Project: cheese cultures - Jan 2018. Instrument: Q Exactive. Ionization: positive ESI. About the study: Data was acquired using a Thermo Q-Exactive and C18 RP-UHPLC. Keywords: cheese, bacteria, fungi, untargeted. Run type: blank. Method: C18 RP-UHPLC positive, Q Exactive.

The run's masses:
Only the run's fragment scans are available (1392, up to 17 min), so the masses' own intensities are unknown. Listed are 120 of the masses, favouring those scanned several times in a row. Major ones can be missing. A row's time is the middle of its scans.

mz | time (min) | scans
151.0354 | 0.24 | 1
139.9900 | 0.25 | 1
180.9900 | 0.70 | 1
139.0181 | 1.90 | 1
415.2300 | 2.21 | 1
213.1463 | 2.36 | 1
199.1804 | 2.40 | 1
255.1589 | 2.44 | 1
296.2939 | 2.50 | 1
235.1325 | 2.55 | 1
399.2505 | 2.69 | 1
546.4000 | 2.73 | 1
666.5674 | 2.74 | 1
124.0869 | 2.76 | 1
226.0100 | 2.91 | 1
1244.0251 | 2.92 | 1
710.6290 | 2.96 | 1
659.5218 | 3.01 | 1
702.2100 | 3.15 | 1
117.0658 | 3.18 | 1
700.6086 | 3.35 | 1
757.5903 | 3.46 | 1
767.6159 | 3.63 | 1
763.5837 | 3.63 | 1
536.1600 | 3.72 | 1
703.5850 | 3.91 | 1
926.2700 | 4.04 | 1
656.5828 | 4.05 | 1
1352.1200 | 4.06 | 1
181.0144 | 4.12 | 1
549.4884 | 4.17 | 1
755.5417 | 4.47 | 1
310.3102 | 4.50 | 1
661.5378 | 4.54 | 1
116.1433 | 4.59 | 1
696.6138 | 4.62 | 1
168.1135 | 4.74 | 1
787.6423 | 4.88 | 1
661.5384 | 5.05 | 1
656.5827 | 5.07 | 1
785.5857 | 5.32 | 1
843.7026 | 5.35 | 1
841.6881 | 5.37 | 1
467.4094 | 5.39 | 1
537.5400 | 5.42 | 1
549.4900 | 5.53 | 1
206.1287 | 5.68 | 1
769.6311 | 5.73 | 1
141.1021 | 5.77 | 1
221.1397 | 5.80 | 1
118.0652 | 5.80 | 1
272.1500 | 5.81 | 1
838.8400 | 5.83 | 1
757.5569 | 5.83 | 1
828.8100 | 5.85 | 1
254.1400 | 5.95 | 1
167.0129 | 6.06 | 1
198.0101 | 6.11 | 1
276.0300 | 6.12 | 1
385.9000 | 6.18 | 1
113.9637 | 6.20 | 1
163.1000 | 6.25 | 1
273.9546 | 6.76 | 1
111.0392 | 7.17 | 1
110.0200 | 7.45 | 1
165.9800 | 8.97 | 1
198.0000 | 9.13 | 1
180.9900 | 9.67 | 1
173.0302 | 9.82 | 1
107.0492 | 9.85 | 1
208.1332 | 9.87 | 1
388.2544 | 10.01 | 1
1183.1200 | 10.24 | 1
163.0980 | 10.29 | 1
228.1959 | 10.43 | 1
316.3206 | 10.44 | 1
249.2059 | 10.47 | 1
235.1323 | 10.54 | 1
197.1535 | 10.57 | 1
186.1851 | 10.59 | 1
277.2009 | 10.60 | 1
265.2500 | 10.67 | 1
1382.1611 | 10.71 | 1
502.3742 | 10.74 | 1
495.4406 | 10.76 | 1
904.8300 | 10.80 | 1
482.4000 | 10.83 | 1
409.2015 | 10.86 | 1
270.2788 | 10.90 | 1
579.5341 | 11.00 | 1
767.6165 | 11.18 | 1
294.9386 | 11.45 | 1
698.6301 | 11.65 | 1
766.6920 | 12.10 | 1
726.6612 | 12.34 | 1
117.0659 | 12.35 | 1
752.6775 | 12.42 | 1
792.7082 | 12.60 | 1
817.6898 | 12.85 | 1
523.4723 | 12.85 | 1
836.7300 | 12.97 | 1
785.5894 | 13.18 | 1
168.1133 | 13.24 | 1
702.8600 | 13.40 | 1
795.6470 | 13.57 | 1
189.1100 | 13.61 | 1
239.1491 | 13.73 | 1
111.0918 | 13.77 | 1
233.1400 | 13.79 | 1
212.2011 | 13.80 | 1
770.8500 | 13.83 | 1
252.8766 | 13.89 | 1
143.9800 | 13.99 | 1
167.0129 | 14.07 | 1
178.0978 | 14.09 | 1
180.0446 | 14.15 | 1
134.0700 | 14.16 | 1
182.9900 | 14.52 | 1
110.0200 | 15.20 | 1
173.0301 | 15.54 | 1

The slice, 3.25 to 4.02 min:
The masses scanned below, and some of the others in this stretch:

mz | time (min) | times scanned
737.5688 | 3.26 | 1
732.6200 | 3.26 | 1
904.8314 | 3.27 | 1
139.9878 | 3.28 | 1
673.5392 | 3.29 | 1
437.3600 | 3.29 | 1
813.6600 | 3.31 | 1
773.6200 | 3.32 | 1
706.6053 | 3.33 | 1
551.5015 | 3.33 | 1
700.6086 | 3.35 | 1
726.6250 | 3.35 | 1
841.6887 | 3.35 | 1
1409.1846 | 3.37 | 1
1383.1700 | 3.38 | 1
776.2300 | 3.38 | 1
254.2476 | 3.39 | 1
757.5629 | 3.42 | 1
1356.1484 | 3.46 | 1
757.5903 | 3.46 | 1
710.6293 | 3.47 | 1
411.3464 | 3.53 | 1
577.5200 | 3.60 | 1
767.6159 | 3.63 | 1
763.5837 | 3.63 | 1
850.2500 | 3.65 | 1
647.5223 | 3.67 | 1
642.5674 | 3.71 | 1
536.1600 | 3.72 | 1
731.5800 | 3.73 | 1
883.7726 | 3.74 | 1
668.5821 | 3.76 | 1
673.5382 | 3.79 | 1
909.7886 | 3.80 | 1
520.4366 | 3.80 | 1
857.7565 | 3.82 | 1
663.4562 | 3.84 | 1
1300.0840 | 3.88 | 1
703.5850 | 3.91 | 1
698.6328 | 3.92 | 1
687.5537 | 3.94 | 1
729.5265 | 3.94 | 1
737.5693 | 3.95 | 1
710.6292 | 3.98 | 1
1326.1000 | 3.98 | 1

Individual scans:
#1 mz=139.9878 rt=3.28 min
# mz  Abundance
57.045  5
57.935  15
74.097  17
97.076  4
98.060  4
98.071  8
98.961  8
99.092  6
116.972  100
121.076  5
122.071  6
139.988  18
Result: Reads as nickel adduct ion (NiC4H6N2+). Confidence 0.60.

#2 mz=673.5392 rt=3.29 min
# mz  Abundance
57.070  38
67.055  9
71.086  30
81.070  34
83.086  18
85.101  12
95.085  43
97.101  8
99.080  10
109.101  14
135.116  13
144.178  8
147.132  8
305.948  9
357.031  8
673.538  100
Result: Ion formula probably C42H73O6+. Confidence 0.64.
Assigned peaks: m/z 673.538 precursor; m/z 135.116 C10H15+; m/z 109.101 C8H13+; m/z 99.080 C6H11O+; m/z 97.101 C7H13+; m/z 95.085 C7H11+; m/z 85.101 C6H13+; m/z 83.086 C6H11+; m/z 81.070 C6H9+; m/z 71.086 C5H11+; m/z 67.055 C5H7+; m/z 57.070 C4H9+

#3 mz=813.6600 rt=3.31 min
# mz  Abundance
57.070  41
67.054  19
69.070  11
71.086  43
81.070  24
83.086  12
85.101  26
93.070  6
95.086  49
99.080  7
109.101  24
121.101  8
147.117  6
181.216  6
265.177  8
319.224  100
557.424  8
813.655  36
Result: Low-mass fragments fit 147.117 C11H15+, 121.101 C9H13+, 109.101 C8H13+, 99.080 C6H11O+, 95.086 C7H11+, 93.070 C7H9+, 85.101 C6H13+, 83.086 C6H11+, 81.070 C6H9+, 71.086 C5H11+, 69.070 C5H9+, 67.054 C5H7+, 57.070 C4H9+. No formula scored well. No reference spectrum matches.

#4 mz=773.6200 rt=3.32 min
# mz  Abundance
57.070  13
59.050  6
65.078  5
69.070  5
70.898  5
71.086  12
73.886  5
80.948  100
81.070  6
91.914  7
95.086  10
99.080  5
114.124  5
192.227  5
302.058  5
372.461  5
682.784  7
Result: Low-mass fragments fit 95.086 C7H11+, 81.070 C6H9+, 71.086 C5H11+, 59.050 C3H7O+, 57.070 C4H9+. No formula scored well. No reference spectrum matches.

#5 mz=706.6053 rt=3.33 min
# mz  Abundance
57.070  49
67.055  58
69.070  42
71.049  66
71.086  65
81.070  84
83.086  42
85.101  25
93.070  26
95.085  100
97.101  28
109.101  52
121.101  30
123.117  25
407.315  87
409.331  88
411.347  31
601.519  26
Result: Low-mass fragments fit 123.117 C9H15+, 121.101 C9H13+, 109.101 C8H13+, 97.101 C7H13+, 95.085 C7H11+, 93.070 C7H9+, 85.101 C6H13+, 83.086 C6H11+, 81.070 C6H9+, 71.086 C5H11+, 71.049 C4H7O+, 69.070 C5H9+, 67.055 C5H7+, 57.070 C4H9+. No formula scored well. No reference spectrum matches.

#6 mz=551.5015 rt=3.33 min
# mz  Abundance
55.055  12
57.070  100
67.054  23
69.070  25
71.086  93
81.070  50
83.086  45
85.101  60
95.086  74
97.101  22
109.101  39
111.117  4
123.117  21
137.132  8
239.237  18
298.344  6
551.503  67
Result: The ion is C35H67O4+. Confidence 1.00. Likely class: Glycerolipids.
Assigned peaks: m/z 551.503 precursor; m/z 239.237 C16H31O+; m/z 137.132 C10H17+; m/z 123.117 C9H15+; m/z 111.117 C8H15+; m/z 109.101 C8H13+; m/z 97.101 C7H13+; m/z 95.086 C7H11+; m/z 85.101 C6H13+; m/z 83.086 C6H11+; m/z 81.070 C6H9+; m/z 71.086 C5H11+; m/z 69.070 C5H9+; m/z 67.054 C5H7+; m/z 57.070 C4H9+; m/z 55.055 C4H7+

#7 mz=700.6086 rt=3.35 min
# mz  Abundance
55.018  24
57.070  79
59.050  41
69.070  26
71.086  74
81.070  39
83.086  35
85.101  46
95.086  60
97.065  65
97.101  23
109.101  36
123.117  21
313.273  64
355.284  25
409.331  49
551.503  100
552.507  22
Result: The ion is C41H82NO7+. Confidence 0.98. Likely class: Glycerolipids.
Assigned peaks: m/z 551.503 C35H67O4+; m/z 355.284 C21H39O4+; m/z 313.273 C19H37O3+; m/z 123.117 C9H15+; m/z 109.101 C8H13+; m/z 97.101 C7H13+; m/z 97.065 C6H9O+; m/z 95.086 C7H11+; m/z 85.101 C6H13+; m/z 83.086 C6H11+; m/z 81.070 C6H9+; m/z 71.086 C5H11+; m/z 69.070 C5H9+; m/z 59.050 C3H7O+; m/z 57.070 C4H9+; m/z 55.018 C3H3O+

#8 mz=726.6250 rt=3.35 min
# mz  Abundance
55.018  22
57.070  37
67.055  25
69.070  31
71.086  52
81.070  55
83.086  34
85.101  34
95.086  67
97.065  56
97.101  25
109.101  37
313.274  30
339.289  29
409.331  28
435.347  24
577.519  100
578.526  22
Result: Level 4: C43H83NO7 | [M+H]+.
Assigned peaks: m/z 577.519 C37H69O4+; m/z 409.331 C25H45O4+; m/z 339.289 C21H39O3+; m/z 313.274 C19H37O3+; m/z 109.101 C8H13+; m/z 97.101 C7H13+; m/z 97.065 C6H9O+; m/z 95.086 C7H11+; m/z 85.101 C6H13+; m/z 83.086 C6H11+; m/z 81.070 C6H9+; m/z 71.086 C5H11+; m/z 69.070 C5H9+; m/z 67.055 C5H7+; m/z 57.070 C4H9+; m/z 55.018 C3H3O+

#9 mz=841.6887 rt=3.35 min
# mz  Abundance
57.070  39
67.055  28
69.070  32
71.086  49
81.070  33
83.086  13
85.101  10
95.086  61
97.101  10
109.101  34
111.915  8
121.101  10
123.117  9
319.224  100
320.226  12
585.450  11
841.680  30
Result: Ion formula probably C51H94NaO7+.
Assigned peaks: m/z 841.680 precursor; m/z 585.450 C35H62NaO5+; m/z 319.224 C18H32NaO3+; m/z 123.117 C9H15+; m/z 121.101 C9H13+; m/z 109.101 C8H13+; m/z 97.101 C7H13+; m/z 95.086 C7H11+; m/z 85.101 C6H13+; m/z 83.086 C6H11+; m/z 81.070 C6H9+; m/z 71.086 C5H11+; m/z 69.070 C5H9+; m/z 67.055 C5H7+; m/z 57.070 C4H9+

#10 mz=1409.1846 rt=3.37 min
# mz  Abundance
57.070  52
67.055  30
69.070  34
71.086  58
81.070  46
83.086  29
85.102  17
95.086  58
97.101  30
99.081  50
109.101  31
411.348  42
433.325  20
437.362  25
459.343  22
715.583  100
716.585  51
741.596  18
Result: Low-mass fragments fit 109.101 C8H13+, 99.081 C6H11O+, 97.101 C7H13+, 95.086 C7H11+, 85.102 C6H13+, 83.086 C6H11+, 81.070 C6H9+, 71.086 C5H11+, 69.070 C5H9+, 67.055 C5H7+, 57.070 C4H9+. No formula scored well. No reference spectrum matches.

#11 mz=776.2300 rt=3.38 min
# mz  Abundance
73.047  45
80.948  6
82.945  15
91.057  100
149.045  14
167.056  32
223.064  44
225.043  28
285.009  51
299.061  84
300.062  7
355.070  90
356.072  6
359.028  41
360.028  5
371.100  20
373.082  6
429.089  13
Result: Likely siloxane background ion. Confidence 0.95.

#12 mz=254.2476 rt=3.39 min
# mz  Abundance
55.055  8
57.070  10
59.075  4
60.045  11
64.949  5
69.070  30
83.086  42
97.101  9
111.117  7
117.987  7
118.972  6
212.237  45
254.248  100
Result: C16H32NO+; most likely C16H31NO as [M+H]+. No structure assigned. Confidence 0.79.
Assigned peaks: m/z 254.248 precursor; m/z 212.237 C14H30N+ (loss of C2H2O); m/z 111.117 C8H15+; m/z 97.101 C7H13+; m/z 83.086 C6H11+; m/z 69.070 C5H9+; m/z 60.045 C2H6NO+; m/z 57.070 C4H9+; m/z 55.055 C4H7+

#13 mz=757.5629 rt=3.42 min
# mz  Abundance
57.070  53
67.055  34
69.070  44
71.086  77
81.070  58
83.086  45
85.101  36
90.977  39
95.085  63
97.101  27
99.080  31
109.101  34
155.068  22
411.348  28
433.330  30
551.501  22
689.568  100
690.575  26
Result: Low-mass fragments fit 109.101 C8H13+, 99.080 C6H11O+, 97.101 C7H13+, 95.085 C7H11+, 85.101 C6H13+, 83.086 C6H11+, 81.070 C6H9+, 71.086 C5H11+, 69.070 C5H9+, 67.055 C5H7+, 57.070 C4H9+. Tentative formulas, best first: C46H77O8+, score 0.49. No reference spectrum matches.

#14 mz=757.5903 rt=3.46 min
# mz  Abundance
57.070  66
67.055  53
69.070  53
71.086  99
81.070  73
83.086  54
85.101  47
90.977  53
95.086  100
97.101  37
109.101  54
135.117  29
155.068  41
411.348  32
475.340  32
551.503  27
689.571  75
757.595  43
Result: Low-mass fragments fit 135.117 C10H15+, 109.101 C8H13+, 97.101 C7H13+, 95.086 C7H11+, 85.101 C6H13+, 83.086 C6H11+, 81.070 C6H9+, 71.086 C5H11+, 69.070 C5H9+, 67.055 C5H7+, 57.070 C4H9+. No formula scored well. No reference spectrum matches.

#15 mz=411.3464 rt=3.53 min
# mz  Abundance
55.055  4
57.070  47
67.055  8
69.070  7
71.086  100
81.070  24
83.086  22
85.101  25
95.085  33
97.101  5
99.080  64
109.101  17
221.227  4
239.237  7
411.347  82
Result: The ion is C25H47O4+. Confidence 1.00. Likely class: Glycerolipids. Possibly formed in the source.
Assigned peaks: m/z 411.347 precursor; m/z 239.237 C16H31O+; m/z 221.227 C16H29+; m/z 109.101 C8H13+; m/z 99.080 C6H11O+; m/z 97.101 C7H13+; m/z 95.085 C7H11+; m/z 85.101 C6H13+; m/z 83.086 C6H11+; m/z 81.070 C6H9+; m/z 71.086 C5H11+; m/z 69.070 C5H9+; m/z 67.055 C5H7+; m/z 57.070 C4H9+; m/z 55.055 C4H7+

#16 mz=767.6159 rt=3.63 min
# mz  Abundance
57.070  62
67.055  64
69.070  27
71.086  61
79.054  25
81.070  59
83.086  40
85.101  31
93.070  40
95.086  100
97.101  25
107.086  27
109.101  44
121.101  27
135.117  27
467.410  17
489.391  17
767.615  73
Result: C47H84NaO6+; most likely C47H84O6 as [M+Na]+. No structure assigned. Confidence 0.94.
Assigned peaks: m/z 767.615 precursor; m/z 489.391 C29H54NaO4+; m/z 467.410 C29H55O4+; m/z 135.117 C10H15+; m/z 121.101 C9H13+; m/z 109.101 C8H13+; m/z 107.086 C8H11+; m/z 97.101 C7H13+; m/z 95.086 C7H11+; m/z 93.070 C7H9+; m/z 85.101 C6H13+; m/z 83.086 C6H11+; m/z 81.070 C6H9+; m/z 79.054 C6H7+; m/z 71.086 C5H11+; m/z 69.070 C5H9+; m/z 67.055 C5H7+; m/z 57.070 C4H9+

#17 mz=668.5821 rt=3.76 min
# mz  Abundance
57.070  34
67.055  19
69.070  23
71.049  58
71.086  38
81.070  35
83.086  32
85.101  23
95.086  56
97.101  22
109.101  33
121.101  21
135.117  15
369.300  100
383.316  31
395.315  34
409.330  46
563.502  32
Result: C40H78NO6+; most likely C40H74O6 as [M+NH4]+. No structure assigned. Confidence 0.98. Likely class: Glycerolipids.
Assigned peaks: m/z 563.502 C36H67O4+; m/z 409.330 C25H45O4+; m/z 395.315 C24H43O4+; m/z 383.316 C23H43O4+; m/z 369.300 C22H41O4+; m/z 135.117 C10H15+; m/z 121.101 C9H13+; m/z 109.101 C8H13+; m/z 97.101 C7H13+; m/z 95.086 C7H11+; m/z 85.101 C6H13+; m/z 83.086 C6H11+; m/z 81.070 C6H9+; m/z 71.086 C5H11+; m/z 71.049 C4H7O+; m/z 69.070 C5H9+; m/z 67.055 C5H7+; m/z 57.070 C4H9+

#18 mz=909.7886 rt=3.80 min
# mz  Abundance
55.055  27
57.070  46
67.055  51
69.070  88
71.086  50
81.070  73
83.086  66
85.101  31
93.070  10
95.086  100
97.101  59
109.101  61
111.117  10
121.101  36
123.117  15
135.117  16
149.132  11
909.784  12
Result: C57H106NaO6+; most likely C57H106O6 as [M+Na]+. No structure assigned. Confidence 0.89. Likely class: Glycerolipids.
Assigned peaks: m/z 909.784 precursor; m/z 149.132 C11H17+; m/z 135.117 C10H15+; m/z 123.117 C9H15+; m/z 121.101 C9H13+; m/z 111.117 C8H15+; m/z 109.101 C8H13+; m/z 97.101 C7H13+; m/z 95.086 C7H11+; m/z 93.070 C7H9+; m/z 85.101 C6H13+; m/z 83.086 C6H11+; m/z 81.070 C6H9+; m/z 71.086 C5H11+; m/z 69.070 C5H9+; m/z 67.055 C5H7+; m/z 57.070 C4H9+; m/z 55.055 C4H7+

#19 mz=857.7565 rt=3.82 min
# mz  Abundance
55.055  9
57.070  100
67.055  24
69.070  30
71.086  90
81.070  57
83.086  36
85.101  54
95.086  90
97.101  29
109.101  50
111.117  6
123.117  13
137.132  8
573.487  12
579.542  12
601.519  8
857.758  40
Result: C53H102NaO6+; most likely C53H102O6 as [M+Na]+. No structure assigned. Confidence 0.79.
Assigned peaks: m/z 857.758 precursor; m/z 601.519 C37H70NaO4+; m/z 573.487 C35H66NaO4+; m/z 137.132 C10H17+; m/z 123.117 C9H15+; m/z 111.117 C8H15+; m/z 109.101 C8H13+; m/z 97.101 C7H13+; m/z 95.086 C7H11+; m/z 85.101 C6H13+; m/z 83.086 C6H11+; m/z 81.070 C6H9+; m/z 71.086 C5H11+; m/z 69.070 C5H9+; m/z 67.055 C5H7+; m/z 57.070 C4H9+; m/z 55.055 C4H7+

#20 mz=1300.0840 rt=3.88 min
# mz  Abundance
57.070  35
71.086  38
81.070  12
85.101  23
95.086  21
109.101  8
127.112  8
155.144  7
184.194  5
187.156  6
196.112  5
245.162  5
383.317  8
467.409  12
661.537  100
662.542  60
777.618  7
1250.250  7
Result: The ion is C78H148NaO12+. This ion alone may not settle the call. Much of the strong signal is not assigned to this ion.

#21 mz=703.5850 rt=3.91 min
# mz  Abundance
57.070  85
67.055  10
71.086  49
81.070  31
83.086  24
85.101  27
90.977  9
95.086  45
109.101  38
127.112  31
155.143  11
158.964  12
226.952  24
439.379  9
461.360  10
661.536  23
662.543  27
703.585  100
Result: Ion formula probably C42H80NaO6+.
Assigned peaks: m/z 703.585 precursor; m/z 661.536 C39H74NaO6+ (loss of C3H6); m/z 461.360 C27H50NaO4+; m/z 439.379 C27H51O4+; m/z 155.143 C10H19O+; m/z 127.112 C8H15O+; m/z 109.101 C8H13+; m/z 95.086 C7H11+; m/z 85.101 C6H13+; m/z 83.086 C6H11+; m/z 81.070 C6H9+; m/z 71.086 C5H11+; m/z 67.055 C5H7+; m/z 57.070 C4H9+

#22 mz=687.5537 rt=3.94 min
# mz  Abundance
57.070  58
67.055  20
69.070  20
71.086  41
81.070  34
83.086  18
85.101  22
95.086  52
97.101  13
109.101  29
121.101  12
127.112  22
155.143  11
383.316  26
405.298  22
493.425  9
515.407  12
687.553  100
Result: C41H76NaO6+; most likely C41H76O6 as [M+Na]+. No structure assigned. Confidence 0.97. Likely class: Glycerolipids.
Assigned peaks: m/z 687.553 precursor; m/z 515.407 C31H56NaO4+; m/z 405.298 C23H42NaO4+; m/z 383.316 C23H43O4+; m/z 155.143 C10H19O+; m/z 127.112 C8H15O+; m/z 121.101 C9H13+; m/z 109.101 C8H13+; m/z 97.101 C7H13+; m/z 95.086 C7H11+; m/z 85.101 C6H13+; m/z 83.086 C6H11+; m/z 81.070 C6H9+; m/z 71.086 C5H11+; m/z 69.070 C5H9+; m/z 67.055 C5H7+; m/z 57.070 C4H9+

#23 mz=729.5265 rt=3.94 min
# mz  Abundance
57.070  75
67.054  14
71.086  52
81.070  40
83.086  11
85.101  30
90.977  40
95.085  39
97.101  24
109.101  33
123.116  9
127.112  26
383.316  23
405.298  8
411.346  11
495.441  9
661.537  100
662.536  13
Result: Low-mass fragments fit 127.112 C8H15O+, 123.116 C9H15+, 109.101 C8H13+, 97.101 C7H13+, 95.085 C7H11+, 85.101 C6H13+, 83.086 C6H11+, 81.070 C6H9+, 71.086 C5H11+, 67.054 C5H7+, 57.070 C4H9+. Tentative formulas, best first: C42H74NaO8+, score 0.21; C44H73O8+, score 0.09. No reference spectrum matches.

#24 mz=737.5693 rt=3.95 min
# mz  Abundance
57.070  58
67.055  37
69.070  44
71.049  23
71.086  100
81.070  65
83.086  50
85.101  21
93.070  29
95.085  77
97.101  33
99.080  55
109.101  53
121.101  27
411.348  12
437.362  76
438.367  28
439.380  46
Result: Ion formula probably C45H78NaO6+.
Assigned peaks: m/z 439.380 C27H51O4+; m/z 411.348 C25H47O4+; m/z 121.101 C9H13+; m/z 109.101 C8H13+; m/z 99.080 C6H11O+; m/z 97.101 C7H13+; m/z 95.085 C7H11+; m/z 93.070 C7H9+; m/z 85.101 C6H13+; m/z 83.086 C6H11+; m/z 81.070 C6H9+; m/z 71.086 C5H11+; m/z 71.049 C4H7O+; m/z 69.070 C5H9+; m/z 67.055 C5H7+; m/z 57.070 C4H9+

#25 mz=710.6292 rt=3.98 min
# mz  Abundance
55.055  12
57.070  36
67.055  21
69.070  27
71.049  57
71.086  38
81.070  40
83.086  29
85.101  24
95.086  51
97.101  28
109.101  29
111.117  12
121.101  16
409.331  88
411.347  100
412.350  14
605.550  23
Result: Level 3: TG 40:1 | C43H80O6 | [M+NH4]+.
Assigned peaks: m/z 605.550 C39H73O4+; m/z 411.347 C25H47O4+; m/z 409.331 C25H45O4+; m/z 121.101 C9H13+; m/z 111.117 C8H15+; m/z 109.101 C8H13+; m/z 97.101 C7H13+; m/z 95.086 C7H11+; m/z 85.101 C6H13+; m/z 83.086 C6H11+; m/z 81.070 C6H9+; m/z 71.086 C5H11+; m/z 71.049 C4H7O+; m/z 69.070 C5H9+; m/z 67.055 C5H7+; m/z 57.070 C4H9+; m/z 55.055 C4H7+

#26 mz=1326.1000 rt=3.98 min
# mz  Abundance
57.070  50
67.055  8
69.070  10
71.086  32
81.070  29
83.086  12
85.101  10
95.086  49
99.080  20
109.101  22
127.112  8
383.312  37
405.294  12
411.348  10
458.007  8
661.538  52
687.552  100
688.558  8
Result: Low-mass fragments fit 127.112 C8H15O+, 109.101 C8H13+, 99.080 C6H11O+, 95.086 C7H11+, 85.101 C6H13+, 83.086 C6H11+, 81.070 C6H9+, 71.086 C5H11+, 69.070 C5H9+, 67.055 C5H7+, 57.070 C4H9+. No formula scored well. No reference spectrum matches.

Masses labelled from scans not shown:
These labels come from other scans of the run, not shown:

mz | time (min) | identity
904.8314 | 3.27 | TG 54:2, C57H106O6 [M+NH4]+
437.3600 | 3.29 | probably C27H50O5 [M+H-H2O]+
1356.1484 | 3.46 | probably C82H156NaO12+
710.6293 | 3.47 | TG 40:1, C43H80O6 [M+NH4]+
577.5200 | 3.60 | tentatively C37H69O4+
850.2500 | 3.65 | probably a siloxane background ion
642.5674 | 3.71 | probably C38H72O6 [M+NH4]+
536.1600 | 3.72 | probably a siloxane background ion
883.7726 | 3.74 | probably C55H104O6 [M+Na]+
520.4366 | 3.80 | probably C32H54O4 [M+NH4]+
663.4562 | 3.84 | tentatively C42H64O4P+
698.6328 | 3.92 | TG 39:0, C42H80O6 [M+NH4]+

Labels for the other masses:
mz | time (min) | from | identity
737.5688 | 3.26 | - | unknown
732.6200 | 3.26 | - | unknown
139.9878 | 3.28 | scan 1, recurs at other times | probably a nickel adduct ion (perhaps background, or a peak's tail)
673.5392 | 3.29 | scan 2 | tentatively C42H73O6+
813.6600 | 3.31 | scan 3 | unknown
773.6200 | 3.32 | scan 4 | unknown
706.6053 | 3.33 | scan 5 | unknown
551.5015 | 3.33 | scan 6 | C35H67O4+
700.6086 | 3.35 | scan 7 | C41H82NO7+
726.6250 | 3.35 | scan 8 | probably C43H83NO7 [M+H]+
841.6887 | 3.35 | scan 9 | tentatively C51H94NaO7+
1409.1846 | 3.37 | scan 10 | unknown
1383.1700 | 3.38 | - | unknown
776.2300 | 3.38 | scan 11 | probably a siloxane background ion
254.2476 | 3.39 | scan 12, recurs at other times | probably C16H31NO [M+H]+ (perhaps background, or a peak's tail)
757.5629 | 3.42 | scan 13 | unknown
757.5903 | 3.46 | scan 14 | unknown
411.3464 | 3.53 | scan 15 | C25H47O4+
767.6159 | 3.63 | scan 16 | probably C47H84O6 [M+Na]+
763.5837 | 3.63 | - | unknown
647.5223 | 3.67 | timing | probably [M+Na]+ of the molecule that gives 642.5674 (C38H72O6)
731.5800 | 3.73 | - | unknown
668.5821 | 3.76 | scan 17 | probably C40H74O6 [M+NH4]+
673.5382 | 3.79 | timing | probably [M+Na]+ of the molecule that gives 668.5821 (C40H74O6)
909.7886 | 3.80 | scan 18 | probably C57H106O6 [M+Na]+
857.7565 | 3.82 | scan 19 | probably C53H102O6 [M+Na]+
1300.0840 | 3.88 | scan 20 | probably C78H148NaO12+ (the spectrum may be mixed)
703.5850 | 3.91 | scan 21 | tentatively C42H80NaO6+
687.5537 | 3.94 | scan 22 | probably C41H76O6 [M+Na]+
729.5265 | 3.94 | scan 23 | unknown
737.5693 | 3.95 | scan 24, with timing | tentatively C45H78NaO6+, though it may just be [M+2Na-H]+ of the molecule that gives 710.6292 (TG 40:1)
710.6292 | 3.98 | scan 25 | TG 40:1, C43H80O6 [M+NH4]+
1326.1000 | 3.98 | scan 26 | unknown

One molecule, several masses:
- At 3.71 min, 2 masses probably come from one molecule, C38H72O6: 642.5674 [M+NH4]+ and 647.5223 [M+Na]+.
- At 3.76 min, 2 masses probably come from one molecule, C40H74O6: 668.5821 [M+NH4]+ and 673.5382 [M+Na]+.